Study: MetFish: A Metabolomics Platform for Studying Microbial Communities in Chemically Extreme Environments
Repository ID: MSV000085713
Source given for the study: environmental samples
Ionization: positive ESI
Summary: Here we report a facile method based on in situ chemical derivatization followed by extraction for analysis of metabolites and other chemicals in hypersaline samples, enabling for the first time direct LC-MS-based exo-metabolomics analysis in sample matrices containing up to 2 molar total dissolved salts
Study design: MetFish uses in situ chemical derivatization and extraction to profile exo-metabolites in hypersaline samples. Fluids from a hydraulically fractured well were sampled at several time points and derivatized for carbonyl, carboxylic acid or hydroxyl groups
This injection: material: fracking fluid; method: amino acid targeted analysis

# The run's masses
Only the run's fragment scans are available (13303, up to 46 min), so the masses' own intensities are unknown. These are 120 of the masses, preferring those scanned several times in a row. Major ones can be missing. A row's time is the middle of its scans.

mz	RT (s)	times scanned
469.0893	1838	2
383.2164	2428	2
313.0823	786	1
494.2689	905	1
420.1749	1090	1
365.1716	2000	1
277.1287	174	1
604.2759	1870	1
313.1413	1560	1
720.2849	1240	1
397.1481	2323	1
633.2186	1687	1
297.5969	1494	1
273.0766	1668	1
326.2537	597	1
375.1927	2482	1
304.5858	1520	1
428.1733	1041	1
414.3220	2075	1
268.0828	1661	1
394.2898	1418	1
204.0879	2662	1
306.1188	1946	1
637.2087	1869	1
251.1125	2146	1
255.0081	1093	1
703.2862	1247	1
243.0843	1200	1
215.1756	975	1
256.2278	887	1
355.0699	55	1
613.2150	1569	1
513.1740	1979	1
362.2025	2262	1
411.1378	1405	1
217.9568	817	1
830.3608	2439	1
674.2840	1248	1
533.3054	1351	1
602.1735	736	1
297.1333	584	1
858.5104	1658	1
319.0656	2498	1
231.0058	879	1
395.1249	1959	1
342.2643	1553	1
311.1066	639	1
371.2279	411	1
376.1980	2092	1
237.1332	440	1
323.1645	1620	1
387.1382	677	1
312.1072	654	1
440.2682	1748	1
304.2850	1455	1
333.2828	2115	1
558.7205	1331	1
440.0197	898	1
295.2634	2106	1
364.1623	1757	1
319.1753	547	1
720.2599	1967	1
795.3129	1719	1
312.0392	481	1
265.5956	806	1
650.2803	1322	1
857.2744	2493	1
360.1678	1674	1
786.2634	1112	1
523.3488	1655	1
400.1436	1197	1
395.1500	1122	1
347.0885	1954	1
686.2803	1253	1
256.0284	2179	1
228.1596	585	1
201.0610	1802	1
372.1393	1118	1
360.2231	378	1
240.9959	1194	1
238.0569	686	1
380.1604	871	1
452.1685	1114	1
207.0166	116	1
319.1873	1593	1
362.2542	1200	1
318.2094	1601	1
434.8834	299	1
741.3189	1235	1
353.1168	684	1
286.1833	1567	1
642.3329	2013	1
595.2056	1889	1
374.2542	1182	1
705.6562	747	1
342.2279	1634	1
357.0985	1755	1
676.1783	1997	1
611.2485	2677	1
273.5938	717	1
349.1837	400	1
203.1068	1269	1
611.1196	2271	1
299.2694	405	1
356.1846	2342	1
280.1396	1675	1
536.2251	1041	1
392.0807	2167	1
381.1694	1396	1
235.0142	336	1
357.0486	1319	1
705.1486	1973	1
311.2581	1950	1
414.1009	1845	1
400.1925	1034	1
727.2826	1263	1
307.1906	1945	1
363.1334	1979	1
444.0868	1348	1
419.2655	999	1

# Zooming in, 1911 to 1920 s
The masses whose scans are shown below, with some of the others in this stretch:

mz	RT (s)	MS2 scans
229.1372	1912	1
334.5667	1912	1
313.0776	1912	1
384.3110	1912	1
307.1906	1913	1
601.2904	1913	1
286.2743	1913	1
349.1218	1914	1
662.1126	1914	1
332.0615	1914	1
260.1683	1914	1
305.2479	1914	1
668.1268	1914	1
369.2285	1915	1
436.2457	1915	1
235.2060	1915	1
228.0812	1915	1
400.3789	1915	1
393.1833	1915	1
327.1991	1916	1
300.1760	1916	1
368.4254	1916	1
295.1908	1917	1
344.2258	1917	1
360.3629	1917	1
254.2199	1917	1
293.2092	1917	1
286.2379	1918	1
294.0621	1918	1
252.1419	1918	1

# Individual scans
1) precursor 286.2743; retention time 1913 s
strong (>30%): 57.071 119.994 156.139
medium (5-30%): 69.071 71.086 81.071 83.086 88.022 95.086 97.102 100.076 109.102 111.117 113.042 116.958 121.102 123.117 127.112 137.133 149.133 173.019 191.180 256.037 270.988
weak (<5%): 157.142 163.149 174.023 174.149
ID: Ion formula C17H36NO2+; adduct and structure open. Estimated probability 0.99.
Peak formulas, by exact mass: 57.071: C4H9+ | 69.071: C5H9+ | 71.086: C5H11+ | 81.071: C6H9+ | 83.086: C6H11+ | 95.086: C7H11+ | 97.102: C7H13+ | 109.102: C8H13+ | 111.117: C8H15+ | 121.102: C9H13+ | 123.117: C9H15+ | 127.112: C8H15O+ | 137.133: C10H17+ | 149.133: C11H17+ | 156.139: C9H18NO+ | 174.149: C9H20NO2+ | 191.180: C14H23+

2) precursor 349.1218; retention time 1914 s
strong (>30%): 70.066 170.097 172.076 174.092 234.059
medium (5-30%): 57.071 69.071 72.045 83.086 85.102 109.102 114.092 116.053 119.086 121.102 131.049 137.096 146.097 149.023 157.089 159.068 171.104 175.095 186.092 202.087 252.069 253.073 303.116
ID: Tentatively CN(C)c1cccc2c(S(=O)(=O)N3CCCC3C(=O)O)cccc12 (C17H20N2O4S, [M+H]+). Estimated probability 0.55.
Candidates for C17H20N2O4S [M+H]+, with the chance of each: CN(C)c1cccc2c(S(=O)(=O)N3CCCC3C(=O)O)cccc12: 0.55 | something else: 0.45
Peak formulas, by exact mass: 57.071: C4H9+ | 69.071: C5H9+ | 70.066: C4H8N+ | 72.045: C3H6NO+ | 83.086: C6H11+ | 85.102: C6H13+ | 109.102: C8H13+ | 114.092: C6H12NO+ | 116.053: C5H10NS+ | 119.086: C9H11+ | 121.102: C9H13+ | 131.049: C9H7O+ | 137.096: C9H13O+ | 146.097: C10H12N+ | 149.023: C8H5O3+ | 157.089: C11H11N+• | 172.076: C11H10NO+ | 186.092: C12H12NO+ | 202.087: C12H12NO2+ | 234.059: C12H12NO2S+

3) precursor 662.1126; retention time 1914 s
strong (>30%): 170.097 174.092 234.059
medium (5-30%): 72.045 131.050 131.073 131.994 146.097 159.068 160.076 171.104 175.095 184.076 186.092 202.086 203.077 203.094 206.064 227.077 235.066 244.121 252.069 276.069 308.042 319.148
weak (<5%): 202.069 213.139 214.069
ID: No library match. No formula scored well. Fragments with one fitting formula: 146.097 C10H12N+, 72.045 C3H6NO+.

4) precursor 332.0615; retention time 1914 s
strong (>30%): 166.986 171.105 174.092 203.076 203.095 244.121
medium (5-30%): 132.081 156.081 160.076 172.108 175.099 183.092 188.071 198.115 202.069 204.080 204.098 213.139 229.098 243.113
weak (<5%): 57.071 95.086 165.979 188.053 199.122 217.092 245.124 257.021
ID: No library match. No formula scored well.

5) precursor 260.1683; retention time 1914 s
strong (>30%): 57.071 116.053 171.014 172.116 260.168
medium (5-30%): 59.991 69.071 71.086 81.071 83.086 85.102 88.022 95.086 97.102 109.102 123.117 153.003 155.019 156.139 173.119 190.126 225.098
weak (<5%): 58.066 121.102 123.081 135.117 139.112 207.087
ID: Best ion formula, uncertain: C13H26NO2S+. Estimated probability 0.57.
Peak formulas, by exact mass: 57.071: C4H9+ | 58.066: C3H8N+ | 59.991: CH2NS+ | 69.071: C5H9+ | 71.086: C5H11+ | 81.071: C6H9+ | 83.086: C6H11+ | 85.102: C6H13+ | 88.022: C3H6NS+ | 95.086: C7H11+ | 97.102: C7H13+ | 109.102: C8H13+ | 116.053: C5H10NS+ | 121.102: C9H13+ | 123.081: C8H11O+ | 123.117: C9H15+ | 139.112: C9H15O+ | 156.139: C9H18NO+ | 172.116: C9H18NS+ (loss of C4H8O2) | 190.126: C9H20NOS+ (loss of C4H6O) | 260.168: C13H26NO2S+ precursor

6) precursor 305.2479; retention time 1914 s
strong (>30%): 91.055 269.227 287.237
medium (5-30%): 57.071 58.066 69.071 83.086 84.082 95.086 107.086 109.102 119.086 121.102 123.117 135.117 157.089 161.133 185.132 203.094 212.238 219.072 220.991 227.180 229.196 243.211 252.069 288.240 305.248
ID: Formula only (level 4): ion C20H33O2+; adduct uncertain.
Peak formulas, by exact mass: 57.071: C4H9+ | 69.071: C5H9+ | 83.086: C6H11+ | 91.055: C7H7+ | 95.086: C7H11+ | 107.086: C8H11+ | 109.102: C8H13+ | 119.086: C9H11+ | 121.102: C9H13+ | 123.117: C9H15+ | 135.117: C10H15+ | 161.133: C12H17+ | 227.180: C17H23+ | 229.196: C17H25+ (loss of C3H8O2) | 269.227: C20H29+ (loss of 2 H2O) | 287.237: C20H31O+ (loss of H2O) | 305.248: C20H33O2+ precursor

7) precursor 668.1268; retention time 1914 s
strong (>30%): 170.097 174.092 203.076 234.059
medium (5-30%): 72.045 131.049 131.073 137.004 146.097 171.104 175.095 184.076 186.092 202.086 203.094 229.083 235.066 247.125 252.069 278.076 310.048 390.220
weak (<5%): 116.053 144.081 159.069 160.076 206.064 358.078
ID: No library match. No formula scored well. Fragments with one fitting formula: 146.097 C10H12N+, 72.045 C3H6NO+.

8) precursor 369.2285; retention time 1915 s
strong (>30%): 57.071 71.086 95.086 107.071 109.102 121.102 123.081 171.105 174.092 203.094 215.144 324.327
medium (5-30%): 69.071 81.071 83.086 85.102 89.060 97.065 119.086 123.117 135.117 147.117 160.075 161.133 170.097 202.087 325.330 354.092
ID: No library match. No formula scored well. Fragments with one fitting formula: 161.133 C12H17+, 147.117 C11H15+, 135.117 C10H15+, 123.117 C9H15+, 123.081 C8H11O+, 121.102 C9H13+, 119.086 C9H11+, 109.102 C8H13+, 107.071 C4H11O3+, 97.065 C6H9O+, 95.086 C7H11+, 89.060 C4H9O2+, 85.102 C6H13+, 83.086 C6H11+, 81.071 C6H9+, 71.086 C5H11+, 69.071 C5H9+, 57.071 C4H9+. Commonly read as 89.060 (polyethylene glycol unit), though other structures fit.

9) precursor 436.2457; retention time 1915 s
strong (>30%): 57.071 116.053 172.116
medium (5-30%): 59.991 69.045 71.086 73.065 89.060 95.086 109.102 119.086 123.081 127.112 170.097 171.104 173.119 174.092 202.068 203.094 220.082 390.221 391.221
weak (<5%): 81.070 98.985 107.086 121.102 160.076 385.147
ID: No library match. No formula scored well. Fragments with one fitting formula: 119.086 C9H11+, 109.102 C8H13+, 95.086 C7H11+, 89.060 C4H9O2+, 73.065 C4H9O+, 71.086 C5H11+, 69.045 C3H5N2+, 57.071 C4H9+.

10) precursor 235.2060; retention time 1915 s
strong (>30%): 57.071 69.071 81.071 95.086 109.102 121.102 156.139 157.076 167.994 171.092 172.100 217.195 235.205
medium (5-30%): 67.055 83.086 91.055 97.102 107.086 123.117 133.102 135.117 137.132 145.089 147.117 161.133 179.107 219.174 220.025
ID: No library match. No formula scored well. Losses from the precursor: H2O to 217.195. Fragments with one fitting formula: 147.117 C11H15+, 137.132 C10H17+, 135.117 C10H15+, 133.102 C10H13+, 123.117 C9H15+, 121.102 C9H13+, 109.102 C8H13+, 107.086 C8H11+, 97.102 C7H13+, 95.086 C7H11+, 91.055 C7H7+, 83.086 C6H11+, 81.071 C6H9+, 69.071 C5H9+, 67.055 C5H7+, 57.071 C4H9+. Commonly read as 91.055 (benzyl or tropylium), though other structures fit.

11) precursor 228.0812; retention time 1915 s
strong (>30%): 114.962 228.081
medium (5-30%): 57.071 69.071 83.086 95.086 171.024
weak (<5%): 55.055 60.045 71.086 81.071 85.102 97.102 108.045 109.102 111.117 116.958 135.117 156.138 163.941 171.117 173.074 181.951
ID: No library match. No formula scored well. Fragments with one fitting formula: 109.102 C8H13+, 97.102 C7H13+, 95.086 C7H11+, 83.086 C6H11+, 71.086 C5H11+, 69.071 C5H9+, 57.071 C4H9+.

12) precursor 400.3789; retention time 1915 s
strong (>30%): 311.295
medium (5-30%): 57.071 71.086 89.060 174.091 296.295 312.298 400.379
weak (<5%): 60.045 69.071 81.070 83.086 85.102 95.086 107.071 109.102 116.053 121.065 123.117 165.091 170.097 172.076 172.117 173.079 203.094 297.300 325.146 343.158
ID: Best ion formula, uncertain: C24H50NO3+. Estimated probability 0.59.
Peak formulas, by exact mass: 57.071: C4H9+ | 71.086: C5H11+ | 109.102: C8H13+ | 311.295: C20H39O2+ (loss of C4H11NO) | 400.379: C24H50NO3+ precursor

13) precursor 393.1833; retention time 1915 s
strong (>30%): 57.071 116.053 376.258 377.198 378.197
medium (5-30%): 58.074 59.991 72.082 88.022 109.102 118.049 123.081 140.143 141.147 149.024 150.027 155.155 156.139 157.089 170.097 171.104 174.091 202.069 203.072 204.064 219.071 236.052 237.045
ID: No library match. No formula scored well. Fragments with one fitting formula: 155.155 C9H19N2+, 109.102 C8H13+, 72.082 C4H10N+, 57.071 C4H9+.

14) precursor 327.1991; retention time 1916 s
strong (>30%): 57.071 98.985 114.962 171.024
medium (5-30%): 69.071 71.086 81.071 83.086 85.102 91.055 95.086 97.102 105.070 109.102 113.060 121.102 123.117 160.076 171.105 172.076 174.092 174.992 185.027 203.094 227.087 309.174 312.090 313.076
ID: Best ion formula, uncertain: C18H31O3S+. This ion alone may not settle the call.

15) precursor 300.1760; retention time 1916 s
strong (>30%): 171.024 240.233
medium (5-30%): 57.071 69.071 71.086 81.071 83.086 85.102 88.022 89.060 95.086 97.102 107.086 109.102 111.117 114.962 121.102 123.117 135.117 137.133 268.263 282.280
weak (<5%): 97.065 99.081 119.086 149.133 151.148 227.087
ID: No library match. No formula scored well. Fragments with one fitting formula: 137.133 C10H17+, 135.117 C10H15+, 123.117 C9H15+, 121.102 C9H13+, 111.117 C8H15+, 109.102 C8H13+, 107.086 C8H11+, 97.102 C7H13+, 95.086 C7H11+, 89.060 C4H9O2+, 85.102 C6H13+, 83.086 C6H11+, 81.071 C6H9+, 71.086 C5H11+, 69.071 C5H9+, 57.071 C4H9+.

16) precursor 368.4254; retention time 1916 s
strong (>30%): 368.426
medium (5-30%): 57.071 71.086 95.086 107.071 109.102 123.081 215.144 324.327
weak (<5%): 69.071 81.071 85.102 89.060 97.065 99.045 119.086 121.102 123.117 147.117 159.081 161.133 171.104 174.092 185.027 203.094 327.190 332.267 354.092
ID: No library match. No formula scored well. Fragments with one fitting formula: 147.117 C11H15+, 123.117 C9H15+, 123.081 C8H11O+, 121.102 C9H13+, 119.086 C9H11+, 109.102 C8H13+, 107.071 C4H11O3+, 99.045 C5H7O2+, 97.065 C6H9O+, 95.086 C7H11+, 89.060 C4H9O2+, 85.102 C6H13+, 81.071 C6H9+, 71.086 C5H11+, 69.071 C5H9+, 57.071 C4H9+. Commonly read as 89.060 (polyethylene glycol unit), though other structures fit.

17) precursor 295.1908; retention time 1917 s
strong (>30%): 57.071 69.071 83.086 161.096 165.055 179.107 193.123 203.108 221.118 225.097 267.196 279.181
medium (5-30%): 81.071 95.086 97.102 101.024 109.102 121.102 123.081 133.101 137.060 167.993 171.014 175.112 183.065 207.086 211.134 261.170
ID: Ion C17H27O4+, likely [M+H]+ of C17H26O4; structure open. Estimated probability 0.83.
Candidates for C17H26O4 [M+H]+, with the chance of each: CC(C)(C)C1=CC(O)(CCC(=O)O)C=C(C(C)(C)C)C1=O: 0.08 | CC(C)COC(=O)C1C2C=CC(C2)C1C(=O)OCC(C)C: 0.04 | something else: 0.88
Peak formulas, by exact mass: 57.071: C4H9+ | 69.071: C5H9+ | 81.071: C6H9+ | 83.086: C6H11+ | 95.086: C7H11+ | 97.102: C7H13+ | 101.024: C4H5O3+ | 109.102: C8H13+ | 121.102: C9H13+ | 123.081: C8H11O+ | 133.101: C10H13+ | 137.060: C8H9O2+ | 161.096: C11H13O+ | 165.055: C9H9O3+ | 175.112: C12H15O+ | 179.107: C11H15O2+ | 183.065: C9H11O4+ | 193.123: C12H17O2+ | 211.134: C12H19O3+ (loss of C5H8O) | 221.118: C13H17O3+ (loss of C4H10O) | 267.196: C16H27O3+ (loss of CO)

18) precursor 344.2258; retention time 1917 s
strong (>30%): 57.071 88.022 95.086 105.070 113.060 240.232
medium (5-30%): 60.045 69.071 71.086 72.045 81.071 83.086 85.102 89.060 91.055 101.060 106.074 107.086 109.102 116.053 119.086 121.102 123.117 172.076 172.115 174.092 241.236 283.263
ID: Ion C18H34NO3S+, likely [M+H]+ of C18H33NO3S; structure open. Estimated probability 0.77.
Peak formulas, by exact mass: 57.071: C4H9+ | 60.045: C2H6NO+ | 69.071: C5H9+ | 71.086: C5H11+ | 72.045: C3H6NO+ | 81.071: C6H9+ | 83.086: C6H11+ | 85.102: C6H13+ | 88.022: C3H6NS+ | 91.055: C7H7+ | 95.086: C7H11+ | 101.060: C5H9O2+ | 105.070: C8H9+ | 107.086: C8H11+ | 109.102: C8H13+ | 113.060: C6H9O2+ | 116.053: C5H10NS+ | 119.086: C9H11+ | 121.102: C9H13+ | 123.117: C9H15+ | 172.115: C9H18NS+ | 240.232: C15H30NO+

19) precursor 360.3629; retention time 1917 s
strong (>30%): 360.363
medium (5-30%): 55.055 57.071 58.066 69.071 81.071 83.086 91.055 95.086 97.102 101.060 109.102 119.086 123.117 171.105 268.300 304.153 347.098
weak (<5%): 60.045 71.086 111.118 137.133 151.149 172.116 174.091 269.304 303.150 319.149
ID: Best ion formula, uncertain: C25H46N+. Estimated probability 0.85.
Peak formulas, by exact mass: 55.055: C4H7+ | 57.071: C4H9+ | 58.066: C3H8N+ | 69.071: C5H9+ | 71.086: C5H11+ | 81.071: C6H9+ | 83.086: C6H11+ | 91.055: C7H7+ | 95.086: C7H11+ | 97.102: C7H13+ | 109.102: C8H13+ | 111.118: C8H15+ | 119.086: C9H11+ | 123.117: C9H15+ | 137.133: C10H17+ | 151.149: C11H19+ | 268.300: C18H38N+ (loss of C7H8) | 360.363: C25H46N+ precursor

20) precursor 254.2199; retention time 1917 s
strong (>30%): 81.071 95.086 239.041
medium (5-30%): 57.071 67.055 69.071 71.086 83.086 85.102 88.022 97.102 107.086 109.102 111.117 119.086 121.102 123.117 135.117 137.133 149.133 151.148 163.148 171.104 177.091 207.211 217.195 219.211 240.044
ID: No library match. No formula scored well. Fragments with one fitting formula: 85.102 C6H13+, 71.086 C5H11+, 57.071 C4H9+.

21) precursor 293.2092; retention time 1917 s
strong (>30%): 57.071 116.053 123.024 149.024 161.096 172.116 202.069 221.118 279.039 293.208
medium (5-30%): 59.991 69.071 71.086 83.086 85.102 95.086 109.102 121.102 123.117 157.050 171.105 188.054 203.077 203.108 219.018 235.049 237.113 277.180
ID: Ion formula C16H30NaO3+; adduct and structure open. This ion alone may not settle the call. Much of the strong signal is not assigned to this ion.

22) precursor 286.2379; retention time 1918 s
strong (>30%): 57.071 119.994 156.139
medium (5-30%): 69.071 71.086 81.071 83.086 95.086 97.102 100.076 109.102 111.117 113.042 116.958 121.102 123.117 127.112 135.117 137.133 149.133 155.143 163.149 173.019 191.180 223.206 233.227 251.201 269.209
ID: Ion C16H32NO3+, likely [M+H]+ of C16H31NO3; structure open. Estimated probability 0.84.
Candidates for C16H31NO3 [M+H]+, with the chance of each: Gly-C14:0, CCCCCCCCCCCCCC(=O)NCC(=O)O: 0.29 | 2-(octanoylamino)octanoic acid, CCCCCCCC(=O)NC(CCCCCC)C(=O)O: 0.04 | something else: 0.67
Peak formulas, by exact mass: 57.071: C4H9+ | 69.071: C5H9+ | 71.086: C5H11+ | 81.071: C6H9+ | 83.086: C6H11+ | 95.086: C7H11+ | 97.102: C7H13+ | 100.076: C5H10NO+ | 109.102: C8H13+ | 111.117: C8H15+ | 121.102: C9H13+ | 123.117: C9H15+ | 127.112: C8H15O+ | 135.117: C10H15+ | 137.133: C10H17+ | 149.133: C11H17+ | 155.143: C10H19O+ | 156.139: C9H18NO+ | 191.180: C14H23+ | 223.206: C15H27O+ (loss of CH5NO2) | 251.201: C16H27O2+ (loss of H2O + NH3)

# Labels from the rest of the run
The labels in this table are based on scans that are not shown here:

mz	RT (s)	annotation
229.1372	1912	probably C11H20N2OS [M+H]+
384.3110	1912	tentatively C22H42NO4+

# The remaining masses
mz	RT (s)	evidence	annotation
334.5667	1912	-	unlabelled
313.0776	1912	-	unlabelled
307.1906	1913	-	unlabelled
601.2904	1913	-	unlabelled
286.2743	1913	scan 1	C17H36NO2+
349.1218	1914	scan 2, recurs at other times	tentatively CN(C)c1cccc2c(S(=O)(=O)N3CCCC3C(=O)O)cccc12, C17H20N2O4S [M+H]+ (perhaps background, or a peak's tail)
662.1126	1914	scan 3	unlabelled
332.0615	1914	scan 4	unlabelled
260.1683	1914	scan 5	tentatively C13H26NO2S+
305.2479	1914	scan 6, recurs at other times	C20H33O2+ (perhaps background, or a peak's tail)
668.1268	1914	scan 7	unlabelled
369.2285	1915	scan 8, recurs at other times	unlabelled (perhaps background, or a peak's tail)
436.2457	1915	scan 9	unlabelled
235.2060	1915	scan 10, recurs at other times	unlabelled (perhaps background, or a peak's tail)
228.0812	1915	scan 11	unlabelled
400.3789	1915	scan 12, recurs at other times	tentatively C24H50NO3+ (perhaps background, or a peak's tail)
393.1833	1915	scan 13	unlabelled
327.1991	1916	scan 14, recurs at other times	tentatively C18H31O3S+ (perhaps background, or a peak's tail)
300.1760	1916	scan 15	unlabelled
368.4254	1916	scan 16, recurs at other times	unlabelled (perhaps background, or a peak's tail)
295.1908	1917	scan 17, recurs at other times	probably C17H26O4 [M+H]+ (perhaps background, or a peak's tail)
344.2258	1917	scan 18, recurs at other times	probably C18H33NO3S [M+H]+ (perhaps background, or a peak's tail)
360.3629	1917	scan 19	tentatively C25H46N+
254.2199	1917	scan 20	unlabelled
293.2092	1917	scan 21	probably C16H30NaO3+ (the spectrum may be mixed)
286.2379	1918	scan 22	probably C16H31NO3 [M+H]+
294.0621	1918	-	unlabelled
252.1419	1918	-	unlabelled